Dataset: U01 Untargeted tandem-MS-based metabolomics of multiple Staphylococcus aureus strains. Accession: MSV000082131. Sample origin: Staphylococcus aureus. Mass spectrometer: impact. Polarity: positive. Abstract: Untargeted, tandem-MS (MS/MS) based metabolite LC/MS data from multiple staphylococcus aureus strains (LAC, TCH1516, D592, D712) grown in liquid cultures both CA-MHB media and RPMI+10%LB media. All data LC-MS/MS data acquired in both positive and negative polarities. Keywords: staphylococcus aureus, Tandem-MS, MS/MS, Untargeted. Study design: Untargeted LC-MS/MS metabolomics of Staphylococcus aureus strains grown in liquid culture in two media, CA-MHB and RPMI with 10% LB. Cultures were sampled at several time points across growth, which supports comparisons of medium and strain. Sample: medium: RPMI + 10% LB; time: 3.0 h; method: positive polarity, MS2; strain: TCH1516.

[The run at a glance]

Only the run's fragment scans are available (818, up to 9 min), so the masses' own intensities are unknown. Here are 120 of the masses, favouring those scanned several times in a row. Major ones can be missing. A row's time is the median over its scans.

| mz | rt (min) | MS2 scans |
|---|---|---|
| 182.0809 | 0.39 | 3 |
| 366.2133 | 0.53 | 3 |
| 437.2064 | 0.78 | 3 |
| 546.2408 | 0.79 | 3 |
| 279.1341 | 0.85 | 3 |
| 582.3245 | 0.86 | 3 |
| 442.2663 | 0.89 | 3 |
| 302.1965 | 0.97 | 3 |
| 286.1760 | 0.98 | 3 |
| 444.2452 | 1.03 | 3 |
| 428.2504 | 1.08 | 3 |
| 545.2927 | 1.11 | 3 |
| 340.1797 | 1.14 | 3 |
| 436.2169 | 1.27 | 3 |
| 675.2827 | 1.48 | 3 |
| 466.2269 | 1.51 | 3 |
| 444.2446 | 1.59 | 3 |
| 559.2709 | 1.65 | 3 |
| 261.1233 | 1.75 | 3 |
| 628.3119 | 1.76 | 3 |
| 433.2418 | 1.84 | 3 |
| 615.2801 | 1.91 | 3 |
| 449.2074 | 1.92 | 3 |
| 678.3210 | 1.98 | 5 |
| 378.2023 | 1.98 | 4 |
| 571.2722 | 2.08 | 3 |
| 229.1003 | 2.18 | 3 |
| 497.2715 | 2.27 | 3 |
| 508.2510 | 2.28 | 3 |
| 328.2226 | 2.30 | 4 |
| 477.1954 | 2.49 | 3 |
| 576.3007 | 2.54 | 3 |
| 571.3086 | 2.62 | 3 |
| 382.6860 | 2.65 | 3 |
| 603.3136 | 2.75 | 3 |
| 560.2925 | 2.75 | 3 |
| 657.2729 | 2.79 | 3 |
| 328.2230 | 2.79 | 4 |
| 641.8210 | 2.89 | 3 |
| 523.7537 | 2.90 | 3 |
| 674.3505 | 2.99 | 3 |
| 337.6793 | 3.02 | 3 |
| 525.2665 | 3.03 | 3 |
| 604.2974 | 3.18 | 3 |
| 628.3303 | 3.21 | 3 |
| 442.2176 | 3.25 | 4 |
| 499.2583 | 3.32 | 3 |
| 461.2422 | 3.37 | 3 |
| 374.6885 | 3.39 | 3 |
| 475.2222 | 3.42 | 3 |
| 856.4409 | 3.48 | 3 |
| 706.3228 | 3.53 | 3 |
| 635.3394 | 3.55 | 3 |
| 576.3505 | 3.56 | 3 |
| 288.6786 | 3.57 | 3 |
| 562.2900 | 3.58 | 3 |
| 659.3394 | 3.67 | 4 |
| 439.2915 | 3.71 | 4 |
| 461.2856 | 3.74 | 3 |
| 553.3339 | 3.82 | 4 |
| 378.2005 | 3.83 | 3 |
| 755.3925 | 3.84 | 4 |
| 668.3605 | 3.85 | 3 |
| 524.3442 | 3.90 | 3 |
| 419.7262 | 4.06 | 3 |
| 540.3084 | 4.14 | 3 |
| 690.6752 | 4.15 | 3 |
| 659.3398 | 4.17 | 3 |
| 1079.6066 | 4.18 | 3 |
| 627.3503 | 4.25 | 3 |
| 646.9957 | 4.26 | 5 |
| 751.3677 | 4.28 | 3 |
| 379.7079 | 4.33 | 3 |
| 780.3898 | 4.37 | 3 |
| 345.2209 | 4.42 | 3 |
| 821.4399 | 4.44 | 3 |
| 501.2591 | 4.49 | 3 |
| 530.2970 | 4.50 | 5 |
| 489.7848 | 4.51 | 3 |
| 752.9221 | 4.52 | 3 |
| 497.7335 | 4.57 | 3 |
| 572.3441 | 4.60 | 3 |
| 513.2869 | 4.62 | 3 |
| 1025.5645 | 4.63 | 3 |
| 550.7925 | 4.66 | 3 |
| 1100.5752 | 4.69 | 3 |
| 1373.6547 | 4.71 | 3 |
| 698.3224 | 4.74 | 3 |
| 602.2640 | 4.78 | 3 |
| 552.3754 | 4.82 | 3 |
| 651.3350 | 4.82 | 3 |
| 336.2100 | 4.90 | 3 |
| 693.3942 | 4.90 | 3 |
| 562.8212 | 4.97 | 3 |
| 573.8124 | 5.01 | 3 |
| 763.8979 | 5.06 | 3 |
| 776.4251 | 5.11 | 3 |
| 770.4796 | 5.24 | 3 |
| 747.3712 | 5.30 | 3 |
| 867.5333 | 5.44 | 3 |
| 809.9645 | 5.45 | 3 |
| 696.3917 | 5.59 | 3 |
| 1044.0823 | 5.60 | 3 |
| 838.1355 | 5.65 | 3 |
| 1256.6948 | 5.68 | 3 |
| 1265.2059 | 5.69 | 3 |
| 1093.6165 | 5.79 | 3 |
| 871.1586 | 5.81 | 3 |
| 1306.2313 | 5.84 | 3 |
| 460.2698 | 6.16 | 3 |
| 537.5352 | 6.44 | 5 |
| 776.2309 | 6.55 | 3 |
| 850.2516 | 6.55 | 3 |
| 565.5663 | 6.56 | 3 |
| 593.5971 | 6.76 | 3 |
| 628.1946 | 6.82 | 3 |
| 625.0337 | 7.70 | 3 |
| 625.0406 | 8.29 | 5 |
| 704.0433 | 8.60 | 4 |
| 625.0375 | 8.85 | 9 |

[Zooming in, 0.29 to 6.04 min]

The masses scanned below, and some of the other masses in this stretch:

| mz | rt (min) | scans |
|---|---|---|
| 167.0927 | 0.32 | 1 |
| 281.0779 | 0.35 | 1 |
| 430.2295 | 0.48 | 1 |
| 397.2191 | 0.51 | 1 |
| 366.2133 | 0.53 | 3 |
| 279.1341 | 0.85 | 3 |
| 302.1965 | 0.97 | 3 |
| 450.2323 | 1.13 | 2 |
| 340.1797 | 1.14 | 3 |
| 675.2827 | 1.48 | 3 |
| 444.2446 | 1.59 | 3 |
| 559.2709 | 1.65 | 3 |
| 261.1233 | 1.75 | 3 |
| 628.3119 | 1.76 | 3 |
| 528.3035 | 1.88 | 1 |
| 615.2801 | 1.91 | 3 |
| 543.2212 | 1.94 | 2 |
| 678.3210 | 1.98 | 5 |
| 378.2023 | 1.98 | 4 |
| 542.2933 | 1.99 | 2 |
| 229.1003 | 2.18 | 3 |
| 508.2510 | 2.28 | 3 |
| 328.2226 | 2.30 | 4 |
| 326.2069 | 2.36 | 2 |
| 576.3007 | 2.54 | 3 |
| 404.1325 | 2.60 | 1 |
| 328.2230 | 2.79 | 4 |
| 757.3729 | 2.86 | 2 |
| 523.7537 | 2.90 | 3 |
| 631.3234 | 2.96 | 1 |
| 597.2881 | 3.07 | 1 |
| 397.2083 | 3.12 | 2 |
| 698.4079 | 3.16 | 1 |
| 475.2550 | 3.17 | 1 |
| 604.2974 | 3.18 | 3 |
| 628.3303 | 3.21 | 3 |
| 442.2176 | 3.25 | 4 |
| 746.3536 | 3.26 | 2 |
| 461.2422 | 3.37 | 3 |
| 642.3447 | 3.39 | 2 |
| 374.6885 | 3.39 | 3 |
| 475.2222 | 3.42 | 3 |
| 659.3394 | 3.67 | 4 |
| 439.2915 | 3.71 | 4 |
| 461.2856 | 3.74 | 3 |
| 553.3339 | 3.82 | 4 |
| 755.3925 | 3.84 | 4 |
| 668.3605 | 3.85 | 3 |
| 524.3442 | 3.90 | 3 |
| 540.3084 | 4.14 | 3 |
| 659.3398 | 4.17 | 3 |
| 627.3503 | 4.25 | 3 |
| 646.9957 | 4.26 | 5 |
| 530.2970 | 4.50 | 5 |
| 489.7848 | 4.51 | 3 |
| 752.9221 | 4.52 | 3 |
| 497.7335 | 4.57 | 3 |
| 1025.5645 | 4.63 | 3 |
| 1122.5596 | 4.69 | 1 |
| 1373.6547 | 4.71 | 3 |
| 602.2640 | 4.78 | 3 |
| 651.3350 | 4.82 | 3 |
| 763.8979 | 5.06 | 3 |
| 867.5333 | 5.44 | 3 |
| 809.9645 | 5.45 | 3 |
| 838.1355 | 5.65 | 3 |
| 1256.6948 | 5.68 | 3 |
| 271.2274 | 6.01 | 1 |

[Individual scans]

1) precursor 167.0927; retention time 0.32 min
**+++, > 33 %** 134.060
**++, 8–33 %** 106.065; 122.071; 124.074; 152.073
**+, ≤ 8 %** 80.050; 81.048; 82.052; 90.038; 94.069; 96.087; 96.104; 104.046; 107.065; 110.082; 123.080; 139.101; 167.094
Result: Best ion formula, uncertain: C7H11N4O+. This spectrum alone may not be enough to confirm it. Some main peaks are unassigned, so the spectrum may be mixed.

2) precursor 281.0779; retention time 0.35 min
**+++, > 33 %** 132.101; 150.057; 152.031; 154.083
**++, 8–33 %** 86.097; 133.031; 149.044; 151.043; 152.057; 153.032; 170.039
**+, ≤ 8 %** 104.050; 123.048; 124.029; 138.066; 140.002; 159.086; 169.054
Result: By mass alone: 104.050 C7H6N+, 86.097 C5H12N+. Commonly read as 86.097 (leucine or isoleucine immonium), though other structures fit.

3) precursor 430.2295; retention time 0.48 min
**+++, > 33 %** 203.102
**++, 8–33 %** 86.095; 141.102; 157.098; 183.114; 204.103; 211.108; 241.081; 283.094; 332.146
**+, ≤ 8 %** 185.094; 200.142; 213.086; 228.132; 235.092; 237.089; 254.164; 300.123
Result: Likely formula C18H31N5O7 ([M+H]+, ion C18H32N5O7+).
Annotated peaks:
- 332.146 C13H22N3O7+ loss of C5H10N2
- 283.094 C12H15N2O6+
- 254.164 C16H20N3+
- 241.081 C10H13N2O5+
- 235.092 C8H15N2O6+
- 228.132 C10H18N3O3+
- 213.086 C9H13N2O4+
- 211.108 C10H15N2O3+
- 203.102 C8H15N2O4+
- 200.142 C14H18N+
- 183.114 C9H15N2O2+
- 141.102 C7H13N2O+
- 86.095 C5H12N+

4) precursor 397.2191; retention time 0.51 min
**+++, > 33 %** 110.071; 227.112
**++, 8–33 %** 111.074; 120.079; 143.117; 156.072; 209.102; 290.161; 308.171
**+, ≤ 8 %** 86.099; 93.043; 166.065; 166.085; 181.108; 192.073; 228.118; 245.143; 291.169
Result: Likely formula C17H28N6O5 ([M+H]+, ion C17H29N6O5+). Likely class: Polypeptides.
Annotated peaks:
- 308.171 C14H22N5O3+ loss of C3H7NO2
- 290.161 C14H20N5O2+
- 227.112 C9H15N4O3+
- 209.102 C9H13N4O2+
- 166.085 C9H12NO2+
- 166.065 C12H8N+
- 143.117 C7H15N2O+
- 110.071 C5H8N3+
Structure candidates for C17H28N6O5 [M+H]+, most likely first:
- CC(C)CC(NC(=O)CN)C(=O)NC(Cc1cnc[nH]1)C(=O)NC(C)C(=O)O (in silico) 0.12
- CCC(C)C(NC(=O)CN)C(=O)NC(Cc1cnc[nH]1)C(=O)NC(C)C(=O)O (in silico) 0.10
- something else 0.78

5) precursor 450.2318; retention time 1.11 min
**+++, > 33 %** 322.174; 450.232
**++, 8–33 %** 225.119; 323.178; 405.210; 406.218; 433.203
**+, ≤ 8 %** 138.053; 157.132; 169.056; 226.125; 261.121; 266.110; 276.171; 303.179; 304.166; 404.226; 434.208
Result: Likely formula C19H33N5O6 ([M+Na]+, ion C19H33N5NaO6+). Likely class: Polypeptides.
Annotated peaks:
- 450.232 C19H33N5NaO6+ precursor
- 433.203 C19H30N4NaO6+ loss of NH3
- 405.210 C18H30N4NaO5+ loss of CH3NO
- 304.166 C16H22N3O3+
- 138.053 C5H9NNaO2+
Structure candidates for C19H33N5O6 [M+Na]+, most likely first:
- CC(C)CC(NC(=O)C(C)N)C(=O)N1CCCC1C(=O)NC(CCC(N)=O)C(=O)O (in silico) 0.14
- CCC(C)C(NC(=O)C(C)N)C(=O)N1CCCC1C(=O)NC(CCC(N)=O)C(=O)O (in silico) 0.05
- something else 0.81

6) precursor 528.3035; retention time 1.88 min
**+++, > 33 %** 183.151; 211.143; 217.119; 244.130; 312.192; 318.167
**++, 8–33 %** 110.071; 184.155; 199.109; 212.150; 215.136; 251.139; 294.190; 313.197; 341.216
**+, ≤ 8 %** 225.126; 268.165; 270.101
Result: Likely formula C24H41N5O8 ([M+H]+, ion C24H42N5O8+). Likely class: Polypeptides.
Annotated peaks:
- 312.192 C15H26N3O4+
- 270.101 C18H12N3+
- 268.165 C13H22N3O3+
- 251.139 C13H19N2O3+
- 225.126 C16H17O+
- 217.119 C9H17N2O4+
- 212.150 C9H18N5O+
- 211.143 C11H19N2O2+
- 199.109 C9H15N2O3+
- 110.071 C5H8N3+

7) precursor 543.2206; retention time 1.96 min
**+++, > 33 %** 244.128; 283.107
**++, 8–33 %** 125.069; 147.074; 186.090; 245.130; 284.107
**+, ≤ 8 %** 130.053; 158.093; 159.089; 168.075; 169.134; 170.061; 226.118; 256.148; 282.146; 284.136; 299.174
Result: The ion is C28H32N4NaO6+.
Annotated peaks:
- 284.107 C20H14NO+
- 256.148 C8H22N3O6+
- 169.134 C9H17N2O+
- 159.089 C8H12N2Na+

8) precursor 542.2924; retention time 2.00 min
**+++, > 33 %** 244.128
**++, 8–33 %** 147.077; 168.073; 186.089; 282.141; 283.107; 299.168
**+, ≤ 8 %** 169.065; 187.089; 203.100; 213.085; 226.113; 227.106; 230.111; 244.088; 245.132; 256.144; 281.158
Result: Likely formula C23H39N7O8 ([M+H]+, ion C23H40N7O8+). Likely class: Polypeptides.
Annotated peaks:
- 283.107 C16H15N2O3+
- 282.141 C8H20N5O6+
- 256.144 C15H18N3O+
- 227.106 C15H15O2+
- 226.113 C5H16N5O5+
- 213.085 C9H13N2O4+
- 147.077 C5H11N2O3+
Structure candidates for C23H39N7O8 [M+H]+, most likely first:
- CC(C)CC(NC(=O)CNC(=O)C(N)CCC(N)=O)C(=O)N1CCCC1C(=O)NC(CCC(N)=O)C(=O)O (in silico) 0.10
- CCC(C)C(NC(=O)CNC(=O)C(N)CCC(N)=O)C(=O)N1CCCC1C(=O)NC(CCC(N)=O)C(=O)O (in silico) 0.03
- something else 0.87

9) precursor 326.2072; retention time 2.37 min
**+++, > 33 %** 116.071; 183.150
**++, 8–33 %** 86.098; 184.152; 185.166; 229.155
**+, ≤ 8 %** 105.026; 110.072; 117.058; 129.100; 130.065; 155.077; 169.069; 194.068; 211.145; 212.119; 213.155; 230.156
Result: Likely formula C16H27N3O4 ([M+H]+, ion C16H28N3O4+).
Annotated peaks:
- 229.155 C11H21N2O3+ loss of C5H7NO
- 212.119 C13H14N3+
- 211.145 C11H19N2O2+
- 183.150 C10H19N2O+
- 130.065 C9H8N+
- 116.071 C5H10NO2+
- 86.098 C5H12N+
Structure candidates for C16H27N3O4 [M+H]+, most likely first:
- Pro-Ile-Pro, CCC(C)C(NC(=O)C1CCCN1)C(=O)N1CCCC1C(=O)O 0.21
- Pro-Leu-Pro, CC(C)CC(NC(=O)C1CCCN1)C(=O)N1CCCC1C(=O)O 0.11
- Ile-Pro-Pro, CCC(C)C(N)C(=O)N1CCCC1C(=O)N1CCCC1C(=O)O 0.07
- something else 0.61

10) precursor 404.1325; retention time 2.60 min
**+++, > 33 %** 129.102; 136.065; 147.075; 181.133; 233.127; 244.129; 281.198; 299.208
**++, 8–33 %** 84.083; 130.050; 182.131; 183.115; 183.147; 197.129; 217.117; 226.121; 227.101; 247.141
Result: Likely formula C14H22N5O7P ([M+H]+, ion C14H23N5O7P+).
Annotated peaks:
- 233.127 C13H17N2O2+
- 227.101 C10H15N2O4+
- 217.117 C9H17N2O4+
- 147.075 C5H11N2O3+
- 130.050 C5H8NO3+
- 129.102 C6H13N2O+

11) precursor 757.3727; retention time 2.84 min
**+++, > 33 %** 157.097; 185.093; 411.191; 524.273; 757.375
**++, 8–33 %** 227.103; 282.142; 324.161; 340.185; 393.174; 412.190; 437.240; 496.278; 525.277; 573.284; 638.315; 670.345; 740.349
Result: Likely formula C32H52N8O13 ([M+H]+, ion C32H53N8O13+). Likely class: Polypeptides.
Annotated peaks:
- 757.375 C32H53N8O13+ precursor
- 740.349 C32H50N7O13+ loss of NH3
- 638.315 C28H44N7O10+
- 185.093 C8H13N2O3+
- 157.097 C7H13N2O2+

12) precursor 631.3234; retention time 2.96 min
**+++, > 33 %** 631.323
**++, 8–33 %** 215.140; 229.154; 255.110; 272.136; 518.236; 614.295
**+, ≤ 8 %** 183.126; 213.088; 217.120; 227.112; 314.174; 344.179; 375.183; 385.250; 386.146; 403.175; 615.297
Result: Likely formula C26H46N8O8S ([M+H]+, ion C26H47N8O8S+). Likely class: Polypeptides.
Annotated peaks:
- 631.323 C26H47N8O8S+ precursor
- 614.295 C26H44N7O8S+ loss of NH3
- 518.236 C20H36N7O7S+
- 229.154 C11H21N2O3+
- 217.120 C10H13N6+
- 215.140 C10H19N2O3+
Structure candidates for C26H46N8O8S [M+H]+, most likely first:
- CCC(C)C(NC(=O)C1CCCN1C(=O)C(CCSC)NC(=O)C(CC(=O)O)NC(=O)C(N)CCCNC(=N)N)C(=O)O (in silico) 0.11
- something else 0.89

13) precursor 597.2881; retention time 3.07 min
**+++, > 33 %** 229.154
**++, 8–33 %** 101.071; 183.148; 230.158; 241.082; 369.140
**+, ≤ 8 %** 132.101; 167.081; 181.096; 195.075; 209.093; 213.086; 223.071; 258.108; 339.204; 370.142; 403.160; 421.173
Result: Likely formula C26H40N6O10 ([M+H]+, ion C26H41N6O10+).
Annotated peaks:
- 369.140 C15H21N4O7+
- 258.108 C10H16N3O5+
- 229.154 C11H21N2O3+
- 209.093 C10H13N2O3+
- 195.075 C9H11N2O3+
- 183.148 C10H19N2O+
- 181.096 C9H13N2O2+
- 101.071 C4H9N2O+
Structure candidates for C26H40N6O10 [M+H]+, most likely first:
- CCC(C)C(NC(=O)C1CCCN1C(=O)C(CCC(N)=O)NC(=O)C(CCC(=O)O)NC(=O)C1CCC(=O)N1)C(=O)O (in silico) 0.11
- CC(C)CC(NC(=O)C1CCCN1C(=O)C(CCC(N)=O)NC(=O)C(CCC(=O)O)NC(=O)C1CCC(=O)N1)C(=O)O (in silico) 0.03
- something else 0.86

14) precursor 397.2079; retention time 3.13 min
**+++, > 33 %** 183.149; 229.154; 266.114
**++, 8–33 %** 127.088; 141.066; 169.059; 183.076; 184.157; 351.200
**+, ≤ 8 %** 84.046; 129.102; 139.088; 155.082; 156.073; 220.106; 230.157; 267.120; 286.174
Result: Likely formula C18H28N4O6 ([M+H]+, ion C18H29N4O6+). Likely class: Polypeptides.
Annotated peaks:
- 351.200 C17H27N4O4+ loss of CH2O2
- 286.174 C13H24N3O4+
- 266.114 C12H16N3O4+
- 229.154 C11H21N2O3+
- 220.106 C11H14N3O2+
- 183.149 C10H19N2O+
- 183.076 C8H11N2O3+
- 169.059 C7H9N2O3+
- 155.082 C7H11N2O2+
- 141.066 C6H9N2O2+
- 129.102 C6H13N2O+
Structure candidates for C18H28N4O6 [M+H]+, most likely first:
- CCC(C)C(NC(=O)C1CCCN1C(=O)CNC(=O)C1CCC(=O)N1)C(=O)O (in silico) 0.18
- CC(C)CC(NC(=O)C1CCCN1C(=O)CNC(=O)C1CCC(=O)N1)C(=O)O (in silico) 0.05
- something else 0.77

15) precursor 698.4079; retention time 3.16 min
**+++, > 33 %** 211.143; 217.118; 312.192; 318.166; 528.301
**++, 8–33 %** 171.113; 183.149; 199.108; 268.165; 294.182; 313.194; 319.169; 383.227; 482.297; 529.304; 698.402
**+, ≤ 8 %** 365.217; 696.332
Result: Likely formula C32H55N7O10 ([M+H]+, ion C32H56N7O10+). Likely class: Polypeptides.
Annotated peaks:
- 698.402 C32H56N7O10+ precursor
- 268.165 C13H22N3O3+
- 211.143 C11H19N2O2+
- 199.108 C9H15N2O3+
- 183.149 C10H19N2O+
- 171.113 C8H15N2O2+

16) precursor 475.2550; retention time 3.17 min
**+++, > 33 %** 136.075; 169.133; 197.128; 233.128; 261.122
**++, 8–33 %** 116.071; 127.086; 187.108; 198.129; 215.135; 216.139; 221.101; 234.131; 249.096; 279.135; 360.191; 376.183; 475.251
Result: Likely formula C24H34N4O6 ([M+H]+, ion C24H35N4O6+). Likely class: Polypeptides.
Annotated peaks:
- 475.251 C24H35N4O6+ precursor
- 376.183 C19H26N3O5+ loss of C5H9NO
- 360.191 C19H26N3O4+
- 279.135 C14H19N2O4+
- 261.122 C14H17N2O3+
- 249.096 C11H13N4O3+
- 233.128 C13H17N2O2+
- 216.139 C14H18NO+
- 198.129 C14H16N+
- 197.128 C10H17N2O2+
- 187.108 C8H15N2O3+
- 169.133 C9H17N2O+
- 136.075 C8H10NO+
- 127.086 C6H11N2O+
- 116.071 C5H10NO2+
Structure candidates for C24H34N4O6 [M+H]+, most likely first:
- CC(C)C(N)C(=O)N1CCCC1C(=O)NC(Cc1ccc(O)cc1)C(=O)N1CCCC1C(=O)O (in silico) 0.19
- something else 0.81

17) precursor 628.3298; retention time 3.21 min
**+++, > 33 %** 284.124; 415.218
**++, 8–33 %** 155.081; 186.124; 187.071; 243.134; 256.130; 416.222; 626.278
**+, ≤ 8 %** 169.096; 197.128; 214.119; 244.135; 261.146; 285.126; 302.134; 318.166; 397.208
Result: Likely formula C27H45N7O10 ([M+H]+, ion C27H46N7O10+).
Annotated peaks:
- 415.218 C18H31N4O7+
- 214.119 C9H16N3O3+
- 186.124 C8H16N3O2+
- 155.081 C7H11N2O2+
Structure candidates for C27H45N7O10 [M+H]+, most likely first:
- CCC(C)C(NC(=O)C(CCC(=O)O)NC(=O)CNC(=O)C1CCCN1C(=O)C(NC(=O)C(N)CC(N)=O)C(C)C)C(=O)O (in silico) 0.08
- CC(C)CC(NC(=O)C(CCC(=O)O)NC(=O)CNC(=O)C1CCCN1C(=O)C(NC(=O)C(N)CC(N)=O)C(C)C)C(=O)O (in silico) 0.03
- something else 0.89

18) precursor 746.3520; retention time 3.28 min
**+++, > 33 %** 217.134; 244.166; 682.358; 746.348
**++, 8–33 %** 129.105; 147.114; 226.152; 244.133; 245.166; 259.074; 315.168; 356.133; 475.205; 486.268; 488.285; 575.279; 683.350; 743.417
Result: Likely formula C35H51N7O9S ([M+H]+, ion C35H52N7O9S+). Likely class: Polypeptides.
Annotated peaks:
- 746.348 C35H52N7O9S+ precursor
- 244.166 C11H22N3O3+
- 217.134 C13H17N2O+
- 147.114 C6H15N2O2+
Structure candidates for C35H51N7O9S [M+H]+, most likely first:
- CS(=O)CCC(NC(=O)C1CCC(=O)N1)C(=O)N1CCCC1C(=O)NC(Cc1ccccc1)C(=O)N1CCCC1C(=O)NC(CCCCN)C(=O)O (in silico) 0.13
- something else 0.87

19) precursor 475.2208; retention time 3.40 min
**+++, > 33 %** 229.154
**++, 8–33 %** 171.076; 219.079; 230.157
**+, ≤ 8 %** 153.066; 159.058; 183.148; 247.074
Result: The ion is C20H35N4O7S+.
Annotated peaks:
- 229.154 C11H21N2O3+
- 183.148 C10H19N2O+
- 171.076 C7H11N2O3+

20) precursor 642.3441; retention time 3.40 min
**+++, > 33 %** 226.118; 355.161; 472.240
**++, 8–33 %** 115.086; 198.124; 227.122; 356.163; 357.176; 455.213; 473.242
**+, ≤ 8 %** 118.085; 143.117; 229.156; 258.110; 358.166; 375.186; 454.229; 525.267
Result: Likely formula C28H47N7O10 ([M+H]+, ion C28H48N7O10+). Likely class: Polypeptides.
Annotated peaks:
- 375.186 C15H27N4O7+
- 229.156 C11H21N2O3+
- 226.118 C10H16N3O3+
- 198.124 C9H16N3O2+
- 143.117 C7H15N2O+
- 118.085 C5H12NO2+
- 115.086 C5H11N2O+
Structure candidates for C28H47N7O10 [M+H]+, most likely first:
- CCC(C)C(NC(=O)CN)C(=O)N1CCCC1C(=O)NC(CCC(N)=O)C(=O)NC(CCC(=O)O)C(=O)NC(C(=O)O)C(C)C (in silico) 0.10
- something else 0.90

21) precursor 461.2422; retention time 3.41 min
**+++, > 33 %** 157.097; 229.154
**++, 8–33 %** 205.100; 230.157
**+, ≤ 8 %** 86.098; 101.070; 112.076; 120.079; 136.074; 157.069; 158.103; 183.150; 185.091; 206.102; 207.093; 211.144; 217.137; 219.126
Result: The ion is C20H37N4O6S+. Likely class: Carboxylic acids and derivatives.
Annotated peaks:
- 229.154 C11H21N2O3+
- 183.150 C10H19N2O+
- 157.097 C7H13N2O2+

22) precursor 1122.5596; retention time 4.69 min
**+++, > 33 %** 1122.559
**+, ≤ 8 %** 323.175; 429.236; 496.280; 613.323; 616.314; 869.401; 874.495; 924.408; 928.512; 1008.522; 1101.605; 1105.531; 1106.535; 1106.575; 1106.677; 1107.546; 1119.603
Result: Best ion formula, uncertain: C55H77N11NaO13+. Another ion of the same compound would help confirm this.
Annotated peaks:
- 1122.559 C55H77N11NaO13+ precursor
- 1105.531 C55H74N10NaO13+ loss of NH3

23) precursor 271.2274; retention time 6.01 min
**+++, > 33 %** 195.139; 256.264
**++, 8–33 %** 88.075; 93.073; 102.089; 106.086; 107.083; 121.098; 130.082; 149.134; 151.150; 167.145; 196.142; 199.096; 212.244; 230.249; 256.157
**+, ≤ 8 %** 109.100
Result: No confident match or formula.

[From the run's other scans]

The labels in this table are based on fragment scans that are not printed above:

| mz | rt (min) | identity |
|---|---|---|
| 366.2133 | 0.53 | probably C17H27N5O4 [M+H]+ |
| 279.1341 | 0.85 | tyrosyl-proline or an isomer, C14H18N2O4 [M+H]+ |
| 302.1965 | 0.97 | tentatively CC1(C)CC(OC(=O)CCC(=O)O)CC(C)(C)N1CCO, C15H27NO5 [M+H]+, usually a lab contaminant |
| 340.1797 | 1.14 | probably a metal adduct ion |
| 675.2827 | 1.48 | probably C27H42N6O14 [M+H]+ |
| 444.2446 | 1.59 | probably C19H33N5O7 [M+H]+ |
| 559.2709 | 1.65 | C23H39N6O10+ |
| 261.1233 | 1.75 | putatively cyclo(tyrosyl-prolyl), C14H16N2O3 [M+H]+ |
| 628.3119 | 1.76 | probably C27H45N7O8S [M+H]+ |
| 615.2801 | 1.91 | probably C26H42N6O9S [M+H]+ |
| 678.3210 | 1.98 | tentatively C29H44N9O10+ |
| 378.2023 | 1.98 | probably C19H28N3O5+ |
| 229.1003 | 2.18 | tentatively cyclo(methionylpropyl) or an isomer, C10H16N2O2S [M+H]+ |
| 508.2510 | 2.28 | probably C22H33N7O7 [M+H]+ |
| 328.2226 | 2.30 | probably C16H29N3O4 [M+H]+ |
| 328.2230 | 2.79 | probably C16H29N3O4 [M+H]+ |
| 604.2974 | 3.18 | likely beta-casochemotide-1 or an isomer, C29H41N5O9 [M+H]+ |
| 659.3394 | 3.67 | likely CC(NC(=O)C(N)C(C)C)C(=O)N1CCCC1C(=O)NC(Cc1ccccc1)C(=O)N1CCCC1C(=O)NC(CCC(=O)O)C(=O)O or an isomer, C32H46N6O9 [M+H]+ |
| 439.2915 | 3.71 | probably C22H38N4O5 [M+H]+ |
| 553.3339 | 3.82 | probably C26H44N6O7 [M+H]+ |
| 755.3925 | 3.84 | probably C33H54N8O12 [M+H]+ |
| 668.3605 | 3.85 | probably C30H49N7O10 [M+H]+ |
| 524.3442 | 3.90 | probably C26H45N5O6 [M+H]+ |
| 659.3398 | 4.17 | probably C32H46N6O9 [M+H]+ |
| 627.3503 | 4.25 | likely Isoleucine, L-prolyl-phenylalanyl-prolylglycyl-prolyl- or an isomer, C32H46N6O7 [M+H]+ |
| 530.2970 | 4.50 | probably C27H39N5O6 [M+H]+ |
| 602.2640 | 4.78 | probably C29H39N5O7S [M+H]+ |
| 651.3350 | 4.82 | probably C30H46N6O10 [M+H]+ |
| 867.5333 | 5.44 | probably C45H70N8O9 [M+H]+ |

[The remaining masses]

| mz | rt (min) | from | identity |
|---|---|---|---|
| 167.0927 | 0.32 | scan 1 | tentatively C7H11N4O+ (the spectrum may be mixed) |
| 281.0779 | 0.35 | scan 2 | unassigned |
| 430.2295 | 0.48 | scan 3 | probably C18H31N5O7 [M+H]+ |
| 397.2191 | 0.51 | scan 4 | probably C17H28N6O5 [M+H]+ |
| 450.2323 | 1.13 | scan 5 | probably C19H33N5O6 [M+Na]+ |
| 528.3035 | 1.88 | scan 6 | probably C24H41N5O8 [M+H]+ |
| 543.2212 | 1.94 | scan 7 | C28H32N4NaO6+ |
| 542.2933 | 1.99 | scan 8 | probably C23H39N7O8 [M+H]+ |
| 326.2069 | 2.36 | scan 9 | probably C16H27N3O4 [M+H]+ |
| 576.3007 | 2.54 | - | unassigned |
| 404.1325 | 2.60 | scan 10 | probably C14H22N5O7P [M+H]+ |
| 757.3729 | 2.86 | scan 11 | probably C32H52N8O13 [M+H]+ |
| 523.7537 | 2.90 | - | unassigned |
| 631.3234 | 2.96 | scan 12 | probably C26H46N8O8S [M+H]+ |
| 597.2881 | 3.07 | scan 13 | probably C26H40N6O10 [M+H]+ |
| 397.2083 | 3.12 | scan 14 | probably C18H28N4O6 [M+H]+ |
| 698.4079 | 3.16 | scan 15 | probably C32H55N7O10 [M+H]+ |
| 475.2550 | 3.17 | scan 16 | probably C24H34N4O6 [M+H]+ |
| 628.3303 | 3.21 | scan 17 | probably C27H45N7O10 [M+H]+ |
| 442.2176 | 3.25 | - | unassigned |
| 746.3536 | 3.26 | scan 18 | probably C35H51N7O9S [M+H]+ |
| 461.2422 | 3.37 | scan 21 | C20H37N4O6S+ |
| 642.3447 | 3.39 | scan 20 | probably C28H47N7O10 [M+H]+ |
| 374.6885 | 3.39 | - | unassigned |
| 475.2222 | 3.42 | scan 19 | C20H35N4O7S+ |
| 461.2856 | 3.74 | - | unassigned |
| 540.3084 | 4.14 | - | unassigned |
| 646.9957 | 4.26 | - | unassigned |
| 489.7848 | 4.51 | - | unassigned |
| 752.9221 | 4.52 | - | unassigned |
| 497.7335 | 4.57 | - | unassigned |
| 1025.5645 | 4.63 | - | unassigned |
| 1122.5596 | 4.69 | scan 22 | tentatively C55H77N11NaO13+ |
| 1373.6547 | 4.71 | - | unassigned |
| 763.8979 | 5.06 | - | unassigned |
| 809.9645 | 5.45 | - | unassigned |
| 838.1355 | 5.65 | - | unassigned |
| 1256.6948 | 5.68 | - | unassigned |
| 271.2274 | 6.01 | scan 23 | unassigned |